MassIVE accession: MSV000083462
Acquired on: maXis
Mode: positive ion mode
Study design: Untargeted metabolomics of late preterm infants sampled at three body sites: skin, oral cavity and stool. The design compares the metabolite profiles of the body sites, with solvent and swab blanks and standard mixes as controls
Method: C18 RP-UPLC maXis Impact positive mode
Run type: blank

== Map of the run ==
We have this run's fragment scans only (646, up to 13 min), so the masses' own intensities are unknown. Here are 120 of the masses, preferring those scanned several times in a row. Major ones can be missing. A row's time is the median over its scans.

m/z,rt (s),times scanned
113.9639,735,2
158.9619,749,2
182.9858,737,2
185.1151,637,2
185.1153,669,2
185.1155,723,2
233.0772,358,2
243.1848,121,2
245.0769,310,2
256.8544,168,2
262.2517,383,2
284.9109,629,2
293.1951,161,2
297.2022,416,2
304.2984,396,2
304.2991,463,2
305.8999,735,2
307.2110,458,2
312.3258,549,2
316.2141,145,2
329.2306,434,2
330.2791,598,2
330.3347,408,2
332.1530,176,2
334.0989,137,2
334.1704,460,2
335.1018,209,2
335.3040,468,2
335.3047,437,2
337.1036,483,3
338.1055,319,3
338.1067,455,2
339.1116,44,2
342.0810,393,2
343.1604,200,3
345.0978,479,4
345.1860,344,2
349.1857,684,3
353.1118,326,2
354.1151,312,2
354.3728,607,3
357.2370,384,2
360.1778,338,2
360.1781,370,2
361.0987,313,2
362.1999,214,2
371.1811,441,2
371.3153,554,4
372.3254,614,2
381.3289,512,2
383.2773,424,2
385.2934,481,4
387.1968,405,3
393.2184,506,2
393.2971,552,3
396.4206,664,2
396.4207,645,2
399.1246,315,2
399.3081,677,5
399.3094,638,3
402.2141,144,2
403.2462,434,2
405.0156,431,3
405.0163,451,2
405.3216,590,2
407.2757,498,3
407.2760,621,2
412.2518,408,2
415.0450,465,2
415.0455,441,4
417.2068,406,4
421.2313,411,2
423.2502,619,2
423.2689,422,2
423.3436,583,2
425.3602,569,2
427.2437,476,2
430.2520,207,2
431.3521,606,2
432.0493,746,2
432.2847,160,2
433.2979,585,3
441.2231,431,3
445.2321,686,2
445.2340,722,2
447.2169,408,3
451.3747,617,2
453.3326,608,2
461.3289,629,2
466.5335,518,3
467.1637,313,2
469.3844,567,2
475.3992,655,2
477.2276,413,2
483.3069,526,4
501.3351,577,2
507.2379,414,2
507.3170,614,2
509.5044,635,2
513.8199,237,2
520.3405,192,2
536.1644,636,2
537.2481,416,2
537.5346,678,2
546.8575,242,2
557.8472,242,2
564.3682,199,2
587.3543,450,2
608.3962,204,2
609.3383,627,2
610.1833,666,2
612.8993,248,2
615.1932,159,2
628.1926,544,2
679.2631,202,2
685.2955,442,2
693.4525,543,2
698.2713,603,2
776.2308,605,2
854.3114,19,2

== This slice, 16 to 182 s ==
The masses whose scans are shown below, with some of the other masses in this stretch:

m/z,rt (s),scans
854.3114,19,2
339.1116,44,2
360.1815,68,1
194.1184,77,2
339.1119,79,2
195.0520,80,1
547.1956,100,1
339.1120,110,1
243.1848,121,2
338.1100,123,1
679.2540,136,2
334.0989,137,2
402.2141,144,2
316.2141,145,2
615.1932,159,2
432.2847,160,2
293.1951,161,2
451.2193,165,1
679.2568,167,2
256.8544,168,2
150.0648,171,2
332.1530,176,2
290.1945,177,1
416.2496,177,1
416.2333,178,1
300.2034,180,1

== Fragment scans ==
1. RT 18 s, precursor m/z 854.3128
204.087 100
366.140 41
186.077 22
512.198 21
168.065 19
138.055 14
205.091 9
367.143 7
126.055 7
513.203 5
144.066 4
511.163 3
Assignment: Likely formula C32H55NO25 ([M+H]+, ion C32H56NO25+). (p = 0.99). Likely class: Organooxygen compounds.
Ranked candidates for C32H55NO25 [M+H]+:
- CC(=O)NC1C(OC2C(CO)OC(OC3C(CO)OC(O)C(O)C3O)C(O)C2O)OC(CO)C(OC2OC(CO)C(O)C(O)C2O)C1OC1OC(C)C(O)C(O)C1O (0.06)
- Glycan LNFP III, CC(=O)NC1C(OC2C(O)C(CO)OC(OC3C(CO)OC(O)C(O)C3O)C2O)OC(CO)C(OC2OC(CO)C(O)C(O)C2O)C1OC1OC(C)C(O)C(O)C1O (0.05)
- Glycan LNFP I, CC(=O)NC1C(OC2C(O)C(CO)OC(OC3C(CO)OC(O)C(O)C3O)C2O)OC(CO)C(O)C1OC1OC(CO)C(O)C(O)C1OC1OC(C)C(O)C(O)C1O (0.05)
- Lacto-N-fucopentaose-2, CC(=O)NC1C(OC2C(O)C(CO)OC(OC(C(O)CO)C(O)C(O)C=O)C2O)OC(CO)C(OC2OC(C)C(O)C(O)C2O)C1OC1OC(CO)C(O)C(O)C1O (0.04)
- CC(=O)NC1C(OC2C(O)C(CO)OC(OC3C(CO)OC(O)C(O)C3O)C2O)OC(CO)C(OC2OC(C)C(O)C(O)C2O)C1OC1OC(CO)C(O)C(O)C1O (0.04)
- not listed (0.76)
Assigned peaks:
- 126.055 C6H8NO2+
- 138.055 C7H8NO2+
- 144.066 C6H10NO3+
- 168.065 C8H10NO3+
- 186.077 C8H12NO4+
- 204.087 C8H14NO5+
- 366.140 C14H24NO10+
- 512.198 C20H34NO14+

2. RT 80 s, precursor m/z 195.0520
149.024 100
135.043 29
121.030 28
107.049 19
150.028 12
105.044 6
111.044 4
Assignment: Formula C7H6N4O3 ([M+H]+), rings plus double bonds: 7. No structure assigned.
Assigned peaks:
- 105.044 C6H5N2+

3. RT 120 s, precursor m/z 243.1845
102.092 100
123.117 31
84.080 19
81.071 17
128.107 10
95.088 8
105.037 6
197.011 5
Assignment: By mass alone: 95.088 C7H11+, 84.080 C5H10N+, 81.071 C6H9+.

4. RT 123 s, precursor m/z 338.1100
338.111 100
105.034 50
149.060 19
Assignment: Likely Diethylene glycol dibenzoate, O=C(OCCOCCOC(=O)c1ccccc1)c1ccccc1 (C18H18O5, [M+Na]+). The selected precursor is its M+1 isotope peak. (p = 0.73)

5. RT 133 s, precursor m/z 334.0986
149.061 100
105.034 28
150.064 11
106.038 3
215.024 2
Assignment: No confident match or formula.

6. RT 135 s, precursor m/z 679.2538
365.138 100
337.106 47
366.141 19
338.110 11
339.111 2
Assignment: Formula candidates: C40H39O10+ 0.16.

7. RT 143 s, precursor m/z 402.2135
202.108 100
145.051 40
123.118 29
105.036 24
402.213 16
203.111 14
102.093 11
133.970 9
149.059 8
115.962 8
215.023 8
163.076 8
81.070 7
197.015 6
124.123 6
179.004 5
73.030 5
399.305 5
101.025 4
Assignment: Likely formula C19H31NO8 ([M+H]+, ion C19H32NO8+). (p = 0.92). Likely class: Carboxylic acids and derivatives. This scan alone may not settle the call.
Ranked candidates for C19H31NO8 [M+H]+:
- CC1(C)CC(OC(=O)CCC(=O)O)CC(C)(C)N1CCOC(=O)CCC(=O)O (in silico) (0.20)
- not listed (0.80)
Assigned peaks:
- 73.030 C3H5O2+
- 81.070 C6H9+
- 101.025 C4H5O3+
- 102.093 C5H12NO+
- 123.118 C9H15+
- 145.051 C6H9O4+
- 149.059 C9H9O2+
- 163.076 C10H11O2+
- 202.108 C9H16NO4+
- 402.213 precursor

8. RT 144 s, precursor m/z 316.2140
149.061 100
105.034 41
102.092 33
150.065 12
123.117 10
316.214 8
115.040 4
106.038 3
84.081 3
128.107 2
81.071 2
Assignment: Likely formula C16H29NO5 ([M+H]+, ion C16H30NO5+). This scan alone may not settle the call. (p = 0.78).
Ranked candidates for C16H29NO5 [M+H]+:
- COC(=O)CCC(=O)OCCN1C(C)(C)CC(O)CC1(C)C (0.09)
- CC1(C)CC(OC(=O)CCCC(=O)O)CC(C)(C)N1CCO (in silico) (0.03)
- not listed (0.88)
Assigned peaks:
- 102.092 C5H12NO+
- 105.034 C7H5O+
- 123.117 C9H15+
- 149.061 C9H9O2+
- 316.214 precursor

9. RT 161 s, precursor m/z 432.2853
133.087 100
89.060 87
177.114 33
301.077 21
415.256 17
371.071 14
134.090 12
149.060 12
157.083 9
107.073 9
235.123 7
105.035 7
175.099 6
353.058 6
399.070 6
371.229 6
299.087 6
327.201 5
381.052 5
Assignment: Likely Nonaethylene glycol, OCCOCCOCCOCCOCCOCCOCCOCCOCCO (C18H38O10, [M+NH4]+). (p = 0.84). Likely class: Organooxygen compounds.
Ranked candidates for C18H38O10 [M+NH4]+:
- Nonaethylene glycol, OCCOCCOCCOCCOCCOCCOCCOCCOCCO (0.84)
- not listed (0.16)
Assigned peaks:
- 89.060 C4H9O2+ (piece *CCOCCO)
- 105.035 C7H5O+
- 133.087 C6H13O3+ (piece *CCOCCOCCO)
- 149.060 C9H9O2+
- 177.114 C8H17O4+ (piece *CCOCCOCCOCCO)
- 327.201 C14H31O8+ (piece *OCCOCCOCCOCCOCCOCCOCCO)
- 371.229 C16H35O9+ (piece *OCCOCCOCCOCCOCCOCCOCCOCCO)
- 415.256 C18H39O10+

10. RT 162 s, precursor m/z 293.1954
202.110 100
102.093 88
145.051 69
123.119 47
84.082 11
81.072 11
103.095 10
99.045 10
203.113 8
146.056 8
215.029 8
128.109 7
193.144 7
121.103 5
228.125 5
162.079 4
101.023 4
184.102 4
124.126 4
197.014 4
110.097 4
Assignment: By mass alone: 128.109 C7H14NO+, 123.119 C9H15+, 84.082 C5H10N+, 81.072 C6H9+.

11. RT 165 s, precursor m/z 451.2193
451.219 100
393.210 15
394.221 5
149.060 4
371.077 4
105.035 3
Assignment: Formula candidates: C20H35O11+ 0.28.

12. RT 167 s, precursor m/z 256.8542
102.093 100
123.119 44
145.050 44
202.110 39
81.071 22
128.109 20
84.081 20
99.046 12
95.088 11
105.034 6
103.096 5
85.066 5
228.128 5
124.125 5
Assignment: Unknown.

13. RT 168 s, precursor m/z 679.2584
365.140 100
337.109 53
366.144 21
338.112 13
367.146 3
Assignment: Formula candidates: C33H43O15+ 0.37.

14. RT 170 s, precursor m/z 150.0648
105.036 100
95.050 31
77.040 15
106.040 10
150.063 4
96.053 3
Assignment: Tentative composition C7H8N3O+. This scan alone may not settle the call. Some main peaks are unassigned, so the spectrum may be mixed.

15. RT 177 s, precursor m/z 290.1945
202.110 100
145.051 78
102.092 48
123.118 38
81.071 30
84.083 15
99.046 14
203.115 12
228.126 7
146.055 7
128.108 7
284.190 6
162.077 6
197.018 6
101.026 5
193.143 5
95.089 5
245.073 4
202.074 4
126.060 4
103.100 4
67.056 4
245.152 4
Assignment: By mass alone: 123.118 C9H15+, 81.071 C6H9+.

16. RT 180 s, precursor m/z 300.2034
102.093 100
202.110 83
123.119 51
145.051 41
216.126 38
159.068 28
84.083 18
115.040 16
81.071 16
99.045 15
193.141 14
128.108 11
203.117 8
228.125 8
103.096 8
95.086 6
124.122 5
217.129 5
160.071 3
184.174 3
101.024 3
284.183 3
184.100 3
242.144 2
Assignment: Probably not a sample metabolite as such: magnesium adduct ion, MgC12H31NO4Na+. (p = 0.56)

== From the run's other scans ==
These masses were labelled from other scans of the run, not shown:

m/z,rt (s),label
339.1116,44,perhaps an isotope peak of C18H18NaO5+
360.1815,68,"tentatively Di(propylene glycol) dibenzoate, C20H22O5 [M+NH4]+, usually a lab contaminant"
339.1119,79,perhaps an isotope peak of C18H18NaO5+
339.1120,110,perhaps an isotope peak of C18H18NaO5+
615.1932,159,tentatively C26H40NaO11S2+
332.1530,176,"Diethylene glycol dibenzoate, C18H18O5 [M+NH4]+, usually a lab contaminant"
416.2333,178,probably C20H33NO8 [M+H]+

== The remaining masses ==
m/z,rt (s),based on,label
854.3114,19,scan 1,probably C32H55NO25 [M+H]+
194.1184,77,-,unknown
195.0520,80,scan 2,probably C7H6N4O3 [M+H]+
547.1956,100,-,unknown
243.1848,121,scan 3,unknown
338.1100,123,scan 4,perhaps an isotope peak of C18H18NaO5+
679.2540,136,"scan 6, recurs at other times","unknown (perhaps background, or a peak's tail)"
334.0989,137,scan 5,unknown
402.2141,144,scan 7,probably C19H31NO8 [M+H]+
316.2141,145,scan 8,probably C16H29NO5 [M+H]+
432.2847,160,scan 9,"likely Nonaethylene glycol, C18H38O10 [M+NH4]+, usually a lab contaminant"
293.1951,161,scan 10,unknown
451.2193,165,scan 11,unknown
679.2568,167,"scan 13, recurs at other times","unknown (perhaps background, or a peak's tail)"
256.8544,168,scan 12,unknown
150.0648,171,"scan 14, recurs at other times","tentatively C7H8N3O+ (the spectrum may be mixed) (perhaps background, or a peak's tail)"
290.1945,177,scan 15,unknown
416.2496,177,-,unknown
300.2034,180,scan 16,probably a magnesium adduct ion